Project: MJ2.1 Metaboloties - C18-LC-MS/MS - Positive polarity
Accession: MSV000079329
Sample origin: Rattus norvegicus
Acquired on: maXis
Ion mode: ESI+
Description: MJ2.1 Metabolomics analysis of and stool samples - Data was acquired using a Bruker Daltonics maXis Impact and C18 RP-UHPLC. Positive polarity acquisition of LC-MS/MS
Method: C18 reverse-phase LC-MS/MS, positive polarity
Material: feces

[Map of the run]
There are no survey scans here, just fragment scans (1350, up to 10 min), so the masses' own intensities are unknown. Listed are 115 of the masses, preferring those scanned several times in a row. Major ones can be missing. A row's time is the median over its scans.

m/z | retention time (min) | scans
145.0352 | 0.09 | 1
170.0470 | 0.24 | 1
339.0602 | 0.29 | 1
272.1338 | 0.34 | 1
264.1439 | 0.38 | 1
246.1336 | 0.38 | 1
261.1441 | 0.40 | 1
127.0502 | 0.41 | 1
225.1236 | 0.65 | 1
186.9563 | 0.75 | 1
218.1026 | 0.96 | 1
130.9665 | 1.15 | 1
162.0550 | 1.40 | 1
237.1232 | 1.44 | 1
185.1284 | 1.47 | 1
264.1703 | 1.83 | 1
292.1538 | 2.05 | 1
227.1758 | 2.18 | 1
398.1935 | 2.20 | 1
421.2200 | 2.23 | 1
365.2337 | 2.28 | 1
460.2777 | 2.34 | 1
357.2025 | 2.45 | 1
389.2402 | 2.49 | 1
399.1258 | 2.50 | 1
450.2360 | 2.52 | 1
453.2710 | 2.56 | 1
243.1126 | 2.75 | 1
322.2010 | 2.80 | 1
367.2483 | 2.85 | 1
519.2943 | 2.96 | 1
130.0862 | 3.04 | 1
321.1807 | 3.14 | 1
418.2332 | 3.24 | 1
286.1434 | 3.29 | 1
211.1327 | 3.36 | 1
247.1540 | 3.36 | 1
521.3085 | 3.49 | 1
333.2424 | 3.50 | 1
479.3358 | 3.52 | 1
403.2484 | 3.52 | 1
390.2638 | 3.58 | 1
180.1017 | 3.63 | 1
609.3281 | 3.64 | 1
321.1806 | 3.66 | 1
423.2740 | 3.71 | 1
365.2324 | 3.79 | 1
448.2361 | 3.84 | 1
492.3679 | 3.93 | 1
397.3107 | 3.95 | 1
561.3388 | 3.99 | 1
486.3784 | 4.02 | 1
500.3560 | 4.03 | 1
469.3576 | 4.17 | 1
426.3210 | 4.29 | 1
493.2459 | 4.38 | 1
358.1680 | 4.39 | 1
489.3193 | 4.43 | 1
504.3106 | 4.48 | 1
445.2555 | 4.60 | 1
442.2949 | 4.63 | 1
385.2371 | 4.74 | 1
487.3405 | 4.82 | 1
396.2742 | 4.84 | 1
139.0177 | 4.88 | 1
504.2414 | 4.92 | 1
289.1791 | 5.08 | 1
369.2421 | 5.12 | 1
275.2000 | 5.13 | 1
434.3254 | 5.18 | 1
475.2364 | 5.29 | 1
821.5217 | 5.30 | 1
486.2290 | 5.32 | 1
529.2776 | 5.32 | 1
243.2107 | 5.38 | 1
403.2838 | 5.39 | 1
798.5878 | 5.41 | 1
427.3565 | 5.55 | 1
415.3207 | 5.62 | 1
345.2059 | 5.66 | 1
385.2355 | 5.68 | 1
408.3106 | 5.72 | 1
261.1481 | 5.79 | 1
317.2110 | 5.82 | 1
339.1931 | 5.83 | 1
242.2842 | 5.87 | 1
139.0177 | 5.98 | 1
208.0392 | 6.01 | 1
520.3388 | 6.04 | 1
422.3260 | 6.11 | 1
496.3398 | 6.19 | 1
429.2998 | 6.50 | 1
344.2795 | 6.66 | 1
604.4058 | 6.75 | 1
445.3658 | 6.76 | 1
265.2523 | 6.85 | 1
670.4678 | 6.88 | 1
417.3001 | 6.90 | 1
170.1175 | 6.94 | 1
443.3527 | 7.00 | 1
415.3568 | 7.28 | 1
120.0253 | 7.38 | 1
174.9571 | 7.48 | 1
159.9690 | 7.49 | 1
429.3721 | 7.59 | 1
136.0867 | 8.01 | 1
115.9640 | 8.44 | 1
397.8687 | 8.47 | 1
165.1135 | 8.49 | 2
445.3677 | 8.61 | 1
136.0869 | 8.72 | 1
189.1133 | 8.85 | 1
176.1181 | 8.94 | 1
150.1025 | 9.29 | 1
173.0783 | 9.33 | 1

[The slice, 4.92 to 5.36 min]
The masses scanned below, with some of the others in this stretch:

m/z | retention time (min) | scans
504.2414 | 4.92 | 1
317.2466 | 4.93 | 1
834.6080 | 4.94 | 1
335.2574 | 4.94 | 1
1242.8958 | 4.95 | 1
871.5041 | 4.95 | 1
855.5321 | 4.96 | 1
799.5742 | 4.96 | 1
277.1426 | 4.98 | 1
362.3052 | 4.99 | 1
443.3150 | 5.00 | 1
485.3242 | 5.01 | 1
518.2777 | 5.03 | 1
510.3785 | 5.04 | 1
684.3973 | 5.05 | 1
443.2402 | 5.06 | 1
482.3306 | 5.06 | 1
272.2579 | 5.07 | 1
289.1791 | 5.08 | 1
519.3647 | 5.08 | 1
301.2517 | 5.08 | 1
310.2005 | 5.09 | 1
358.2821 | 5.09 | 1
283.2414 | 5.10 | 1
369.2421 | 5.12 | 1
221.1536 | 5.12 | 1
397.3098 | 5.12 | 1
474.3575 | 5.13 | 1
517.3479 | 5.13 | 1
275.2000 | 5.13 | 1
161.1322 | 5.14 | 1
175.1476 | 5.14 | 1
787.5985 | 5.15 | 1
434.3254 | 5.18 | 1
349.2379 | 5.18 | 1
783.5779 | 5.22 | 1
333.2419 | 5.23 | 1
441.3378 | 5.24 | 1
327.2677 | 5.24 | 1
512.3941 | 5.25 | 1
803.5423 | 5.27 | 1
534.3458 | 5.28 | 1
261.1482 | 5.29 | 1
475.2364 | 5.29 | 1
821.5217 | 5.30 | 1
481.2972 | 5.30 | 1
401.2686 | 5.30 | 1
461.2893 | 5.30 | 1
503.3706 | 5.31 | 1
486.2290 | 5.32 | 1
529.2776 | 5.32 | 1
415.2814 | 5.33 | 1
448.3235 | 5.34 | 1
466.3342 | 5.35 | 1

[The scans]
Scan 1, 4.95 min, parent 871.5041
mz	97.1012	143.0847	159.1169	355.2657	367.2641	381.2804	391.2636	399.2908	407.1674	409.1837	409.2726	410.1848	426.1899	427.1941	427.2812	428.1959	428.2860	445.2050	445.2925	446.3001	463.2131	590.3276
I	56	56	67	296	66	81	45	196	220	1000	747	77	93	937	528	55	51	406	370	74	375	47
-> Low-mass fragments fit 159.1169 C12H15+, 97.1012 C7H13+.

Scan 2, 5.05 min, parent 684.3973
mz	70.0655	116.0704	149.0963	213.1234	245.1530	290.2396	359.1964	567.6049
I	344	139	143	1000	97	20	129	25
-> Low-mass fragments fit 149.0963 C10H13O+, 116.0704 C5H10NO2+, 70.0655 C4H8N+.

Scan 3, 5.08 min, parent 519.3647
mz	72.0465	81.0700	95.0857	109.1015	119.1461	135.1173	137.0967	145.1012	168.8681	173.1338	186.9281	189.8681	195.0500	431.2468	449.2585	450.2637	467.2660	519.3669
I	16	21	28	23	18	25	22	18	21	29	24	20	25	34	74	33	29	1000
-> Best ion formula, uncertain: C29H52NaO6+. This scan alone may not settle the call.

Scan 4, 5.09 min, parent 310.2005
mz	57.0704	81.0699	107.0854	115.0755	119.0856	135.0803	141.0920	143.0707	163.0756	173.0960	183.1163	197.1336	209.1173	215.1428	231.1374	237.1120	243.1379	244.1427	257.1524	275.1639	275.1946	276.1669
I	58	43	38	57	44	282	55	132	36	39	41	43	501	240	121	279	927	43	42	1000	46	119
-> Assigned ions: 275.1639 C17H23O3+, 243.1379 C16H19O2+. Best ion formula, uncertain: C17H28NO4+.

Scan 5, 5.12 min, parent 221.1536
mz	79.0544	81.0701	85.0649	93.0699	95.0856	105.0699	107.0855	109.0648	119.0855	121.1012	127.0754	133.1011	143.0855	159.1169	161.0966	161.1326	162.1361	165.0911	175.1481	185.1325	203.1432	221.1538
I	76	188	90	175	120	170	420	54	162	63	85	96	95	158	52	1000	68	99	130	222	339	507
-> Ion formula C14H21O2+; adduct and structure open.

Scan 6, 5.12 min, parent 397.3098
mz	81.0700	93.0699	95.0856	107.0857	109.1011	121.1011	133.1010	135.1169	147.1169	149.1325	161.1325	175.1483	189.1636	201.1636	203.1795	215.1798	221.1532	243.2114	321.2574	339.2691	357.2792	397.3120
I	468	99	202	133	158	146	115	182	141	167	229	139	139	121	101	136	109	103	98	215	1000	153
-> Fragments: 357.2792 C24H37O2+, 339.2691 C24H35O+, 161.1325 C12H17+, 135.1169 C10H15+, 95.0856 C7H11+, 81.0700 C6H9+. Ion formula C27H41O2+; adduct and structure open.

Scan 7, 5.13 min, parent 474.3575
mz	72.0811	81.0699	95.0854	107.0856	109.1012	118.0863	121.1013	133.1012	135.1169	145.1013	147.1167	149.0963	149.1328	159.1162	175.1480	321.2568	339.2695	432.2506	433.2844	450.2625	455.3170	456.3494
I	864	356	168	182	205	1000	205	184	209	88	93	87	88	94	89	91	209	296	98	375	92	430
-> Fragments: 456.3494 C29H46NO3+, 118.0863 C5H12NO2+, 81.0699 C6H9+, 72.0811 C4H10N+. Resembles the [M+H]+ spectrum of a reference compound (CC(C)C(NC(=O)CCC(C)C1CCC2C3CCC4CC(O)CCC4(C)C3CCC12C)C(=O)O, m/z 476.3734); the precursor differs by -H2. Ion C29H48NO4+, neutral C29H47NO4. Treat the relationship as a lead only.

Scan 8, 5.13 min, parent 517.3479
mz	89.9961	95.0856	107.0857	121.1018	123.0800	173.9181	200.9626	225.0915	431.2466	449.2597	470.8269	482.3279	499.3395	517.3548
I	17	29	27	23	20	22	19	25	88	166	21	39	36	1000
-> Precursor loses H2O to 499.3395. Low-mass fragments fit 121.1018 C9H13+, 107.0857 C8H11+, 95.0856 C7H11+.

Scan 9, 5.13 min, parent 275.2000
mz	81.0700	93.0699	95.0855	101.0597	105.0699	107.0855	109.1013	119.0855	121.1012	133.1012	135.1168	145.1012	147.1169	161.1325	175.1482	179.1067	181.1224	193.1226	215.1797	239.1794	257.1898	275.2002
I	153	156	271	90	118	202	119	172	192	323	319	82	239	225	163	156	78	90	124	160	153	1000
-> Ion formula C18H27O2+; adduct and structure open.

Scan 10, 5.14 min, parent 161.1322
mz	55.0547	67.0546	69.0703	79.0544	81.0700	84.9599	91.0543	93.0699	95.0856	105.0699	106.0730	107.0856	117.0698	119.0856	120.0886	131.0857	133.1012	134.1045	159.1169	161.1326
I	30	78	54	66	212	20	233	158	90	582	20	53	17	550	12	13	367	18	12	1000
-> Ion formula C12H17+; adduct and structure open.

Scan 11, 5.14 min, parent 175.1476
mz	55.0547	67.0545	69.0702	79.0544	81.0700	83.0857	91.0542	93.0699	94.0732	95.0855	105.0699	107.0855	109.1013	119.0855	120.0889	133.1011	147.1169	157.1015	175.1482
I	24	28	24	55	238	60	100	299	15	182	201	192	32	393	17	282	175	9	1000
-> Ion formula C13H19+; adduct and structure open.

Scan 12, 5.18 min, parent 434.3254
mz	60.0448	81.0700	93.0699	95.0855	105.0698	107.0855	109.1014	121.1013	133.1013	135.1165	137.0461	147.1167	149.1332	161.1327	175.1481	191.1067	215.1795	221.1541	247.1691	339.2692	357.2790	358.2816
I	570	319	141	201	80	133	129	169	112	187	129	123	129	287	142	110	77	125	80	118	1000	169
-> Assigned product ions: 357.2790 C24H37O2+, 60.0448 C2H6NO+. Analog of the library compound (CC(C)C(NC1CCC2(C)C(C1)CC(O)C1C2CCC2(C)C(C(C)CCC(=O)O)CCC12)C(=O)O); mass difference -58.0419, -C3H6O. Likely C26H43NO4, observed as [M+H]+. The link is tentative.

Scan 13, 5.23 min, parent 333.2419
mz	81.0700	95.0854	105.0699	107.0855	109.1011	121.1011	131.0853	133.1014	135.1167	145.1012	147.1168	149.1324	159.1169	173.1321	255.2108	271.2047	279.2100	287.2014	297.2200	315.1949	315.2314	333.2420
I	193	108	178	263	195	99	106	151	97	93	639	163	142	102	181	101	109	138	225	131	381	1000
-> Fragment formulas: 315.2314 C21H31O2+, 297.2200 C21H29O+, 147.1168 C11H15+, 107.0855 C8H11+. Likely formula C21H32O3 ([M+H]+, ion C21H33O3+). Class: Steroids and steroid derivatives.

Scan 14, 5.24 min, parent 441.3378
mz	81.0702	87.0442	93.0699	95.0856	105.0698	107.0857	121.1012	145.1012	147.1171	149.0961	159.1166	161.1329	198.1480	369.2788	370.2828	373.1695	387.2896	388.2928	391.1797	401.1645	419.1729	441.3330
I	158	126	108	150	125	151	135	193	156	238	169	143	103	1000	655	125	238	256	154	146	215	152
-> Best ion formula, uncertain: C29H45O3+. This spectrum alone may not be enough to confirm it.

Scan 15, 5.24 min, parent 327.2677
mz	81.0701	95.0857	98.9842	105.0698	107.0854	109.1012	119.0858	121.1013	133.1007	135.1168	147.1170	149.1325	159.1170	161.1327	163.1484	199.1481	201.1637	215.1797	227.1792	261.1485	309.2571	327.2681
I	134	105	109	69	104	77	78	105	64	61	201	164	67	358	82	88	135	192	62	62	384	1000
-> Ion formula C23H35O+; adduct and structure open. Class: Steroids and steroid derivatives.

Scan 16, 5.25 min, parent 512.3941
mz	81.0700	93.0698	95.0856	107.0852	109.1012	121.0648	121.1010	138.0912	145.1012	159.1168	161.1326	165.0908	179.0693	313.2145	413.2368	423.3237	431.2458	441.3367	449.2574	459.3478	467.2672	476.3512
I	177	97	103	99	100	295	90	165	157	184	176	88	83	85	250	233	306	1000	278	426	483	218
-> Assigned product ions: 459.3478 C29H47O4+, 441.3367 C29H45O3+, 121.0648 C8H9O+. Likely formula C29H50O6 ([M+NH4]+, ion C29H54NO6+).

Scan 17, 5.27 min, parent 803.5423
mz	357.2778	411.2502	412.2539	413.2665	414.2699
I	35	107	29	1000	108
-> Ion formula C48H76NaO8+; adduct and structure open.

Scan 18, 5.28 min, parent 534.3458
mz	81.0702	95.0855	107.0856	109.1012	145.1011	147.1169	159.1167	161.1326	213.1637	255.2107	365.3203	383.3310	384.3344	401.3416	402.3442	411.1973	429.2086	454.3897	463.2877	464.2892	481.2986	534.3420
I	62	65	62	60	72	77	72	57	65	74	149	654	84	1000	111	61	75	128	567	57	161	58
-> Likely formula C27H48O7S ([M+NH4]+, ion C27H52NO7S+).

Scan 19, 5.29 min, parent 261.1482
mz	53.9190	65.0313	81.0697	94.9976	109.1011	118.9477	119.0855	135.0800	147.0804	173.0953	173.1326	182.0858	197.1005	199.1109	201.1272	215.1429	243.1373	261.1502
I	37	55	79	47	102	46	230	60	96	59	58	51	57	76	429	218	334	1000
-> Ion formula C16H21O3+; adduct and structure open.

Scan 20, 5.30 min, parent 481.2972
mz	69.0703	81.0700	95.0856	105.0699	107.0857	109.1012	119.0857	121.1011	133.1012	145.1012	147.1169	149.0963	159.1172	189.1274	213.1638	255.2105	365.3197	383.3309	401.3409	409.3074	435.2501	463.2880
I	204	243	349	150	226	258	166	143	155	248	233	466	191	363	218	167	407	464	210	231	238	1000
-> Appears at about the same time as scan 18, and the two masses fit one molecule, C27H48O7S, as [M+NH4]+ there and [M+H-2H2O]+ here. The ion is then C27H45O5S+.
Structure candidates for C27H48O7S [M+H-2H2O]+, most likely first:
- CC(CCCC(C)C1CCC2C3C(O)CC4CC(O)CCC4(C)C3CC(O)C12C)COS(=O)(=O)O (in silico) (0.10)
- none of these (0.90)

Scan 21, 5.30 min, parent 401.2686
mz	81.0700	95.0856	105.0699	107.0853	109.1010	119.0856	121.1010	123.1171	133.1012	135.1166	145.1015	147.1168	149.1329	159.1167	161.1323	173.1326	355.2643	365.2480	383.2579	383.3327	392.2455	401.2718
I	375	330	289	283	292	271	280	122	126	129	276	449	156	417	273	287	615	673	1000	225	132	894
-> Fragment formulas: 383.2579 C25H35O3+, 365.2480 C25H33O2+, 355.2643 C24H35O2+, 159.1167 C12H15+, 147.1168 C11H15+, 81.0700 C6H9+. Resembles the [M+H]+ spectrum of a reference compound (COC(=O)CCC(C)C1CCC2C3CC(=O)C4CC(O)CCC4(C)C3CCC12C, m/z 405.2999); the precursor differs by -H4. Formula C25H36O4, [M+H]+. The scaffold is a hypothesis.

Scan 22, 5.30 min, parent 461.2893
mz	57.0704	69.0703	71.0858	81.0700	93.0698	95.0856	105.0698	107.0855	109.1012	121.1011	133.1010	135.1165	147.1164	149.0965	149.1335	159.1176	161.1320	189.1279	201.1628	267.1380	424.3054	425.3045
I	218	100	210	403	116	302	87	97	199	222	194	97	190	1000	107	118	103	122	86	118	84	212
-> Best ion formula, uncertain: C27H41O6+.

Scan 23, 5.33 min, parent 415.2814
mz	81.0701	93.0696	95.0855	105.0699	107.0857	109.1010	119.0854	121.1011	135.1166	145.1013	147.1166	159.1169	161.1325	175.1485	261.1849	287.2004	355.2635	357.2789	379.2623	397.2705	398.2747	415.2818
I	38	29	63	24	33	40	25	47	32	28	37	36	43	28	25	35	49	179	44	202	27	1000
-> Likely formula C24H40O4 ([M+Na]+, ion C24H40NaO4+). Class: Steroids and steroid derivatives.
Structure candidates for C24H40O4 [M+Na]+, most likely first:
- Isodeoxycholic acid, CC(CCC(=O)O)C1CCC2C3C(O)CC4CCCCC4(C)C3CC(O)C12C (0.11)
- Deoxycholic acid, CC(CCC(=O)O)C1CCC2C3CCC4CC(O)CCC4(C)C3CC(O)C12C (0.07)
- 3alpha,7alpha,12alpha-Trihydroxy-5beta-cholan-24-al, CC(CCC=O)C1CCC2C3C(O)CC4CC(O)CCC4(C)C3CC(O)C12C (0.06)
- CC(CCC(=O)O)C1CCC2C3CCC4CC(O)CCC4(C)C3C(O)CC12C (0.05)
- Avideoxycholic acid, CC(CCC(=O)O)C1C(O)CC2C3CCC4CC(O)CCC4(C)C3CCC21C (0.05)
- none of these (0.66)

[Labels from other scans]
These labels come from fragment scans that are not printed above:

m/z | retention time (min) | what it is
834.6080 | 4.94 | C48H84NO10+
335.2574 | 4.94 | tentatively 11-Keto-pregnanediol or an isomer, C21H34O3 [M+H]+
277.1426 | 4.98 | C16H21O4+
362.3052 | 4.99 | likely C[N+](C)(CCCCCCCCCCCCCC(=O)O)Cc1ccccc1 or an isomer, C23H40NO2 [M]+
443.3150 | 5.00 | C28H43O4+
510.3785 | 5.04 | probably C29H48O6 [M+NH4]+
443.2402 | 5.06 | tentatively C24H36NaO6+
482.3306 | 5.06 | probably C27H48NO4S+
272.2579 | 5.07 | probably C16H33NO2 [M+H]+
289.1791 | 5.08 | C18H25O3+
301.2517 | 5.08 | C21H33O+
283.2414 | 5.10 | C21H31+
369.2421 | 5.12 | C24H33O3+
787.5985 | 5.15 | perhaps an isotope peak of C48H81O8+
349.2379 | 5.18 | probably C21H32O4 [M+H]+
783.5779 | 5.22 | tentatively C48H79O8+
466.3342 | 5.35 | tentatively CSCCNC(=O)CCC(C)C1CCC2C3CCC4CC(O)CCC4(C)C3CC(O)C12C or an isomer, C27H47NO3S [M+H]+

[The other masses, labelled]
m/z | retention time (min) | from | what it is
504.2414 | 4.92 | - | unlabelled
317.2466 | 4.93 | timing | probably [M+H-H2O]+ of the molecule that gives 335.2574 (tentatively 11-Keto-pregnanediol or an isomer)
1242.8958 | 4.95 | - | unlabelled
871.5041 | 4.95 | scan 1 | unlabelled
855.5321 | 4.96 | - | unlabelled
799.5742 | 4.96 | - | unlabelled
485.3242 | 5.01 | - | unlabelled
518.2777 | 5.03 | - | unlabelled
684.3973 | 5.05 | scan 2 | unlabelled
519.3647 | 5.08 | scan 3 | tentatively C29H52NaO6+
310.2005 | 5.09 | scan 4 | tentatively C17H28NO4+
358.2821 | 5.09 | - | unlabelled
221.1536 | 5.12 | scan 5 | C14H21O2+
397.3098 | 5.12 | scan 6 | C27H41O2+
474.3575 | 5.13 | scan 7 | probably C29H47NO4 [M+H]+
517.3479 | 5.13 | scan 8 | unlabelled
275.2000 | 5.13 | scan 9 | C18H27O2+
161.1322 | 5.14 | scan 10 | C12H17+
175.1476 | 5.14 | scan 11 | C13H19+
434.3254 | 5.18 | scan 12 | probably C26H43NO4 [M+H]+
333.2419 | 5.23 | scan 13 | probably C21H32O3 [M+H]+
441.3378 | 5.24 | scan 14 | tentatively C29H45O3+
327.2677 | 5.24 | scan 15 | C23H35O+
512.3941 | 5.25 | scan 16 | probably C29H50O6 [M+NH4]+
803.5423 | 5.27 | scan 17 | C48H76NaO8+
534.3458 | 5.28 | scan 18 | probably C27H48O7S [M+NH4]+
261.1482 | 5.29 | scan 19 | C16H21O3+
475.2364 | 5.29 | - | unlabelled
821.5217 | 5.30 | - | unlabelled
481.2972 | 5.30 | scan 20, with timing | probably [M+H-2H2O]+ of the molecule that gives 534.3458 (C27H48O7S)
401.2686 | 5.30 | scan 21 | probably C25H36O4 [M+H]+
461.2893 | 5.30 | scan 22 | tentatively C27H41O6+
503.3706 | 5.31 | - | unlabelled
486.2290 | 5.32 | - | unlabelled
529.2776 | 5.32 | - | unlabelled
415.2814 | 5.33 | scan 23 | probably C24H40O4 [M+Na]+
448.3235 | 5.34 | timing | probably [M+H-H2O]+ of the molecule that gives 466.3342 (C27H47NO3S)

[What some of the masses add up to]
- At 4.94 min, 2 masses probably come from one molecule, tentatively 11-Keto-pregnanediol or an isomer (C21H34O3): 335.2574 [M+H]+ and 317.2466 [M+H-H2O]+.
- At 5.28 min, 2 masses probably come from one molecule, C27H48O7S: 534.3458 [M+NH4]+ and 481.2972 [M+H-2H2O]+.
- At 5.35 min, 2 masses probably come from one molecule, tentatively CSCCNC(=O)CCC(C)C1CCC2C3CCC4CC(O)CCC4(C)C3CC(O)C12C or an isomer (C27H47NO3S): 466.3342 [M+H]+ and 448.3235 [M+H-H2O]+.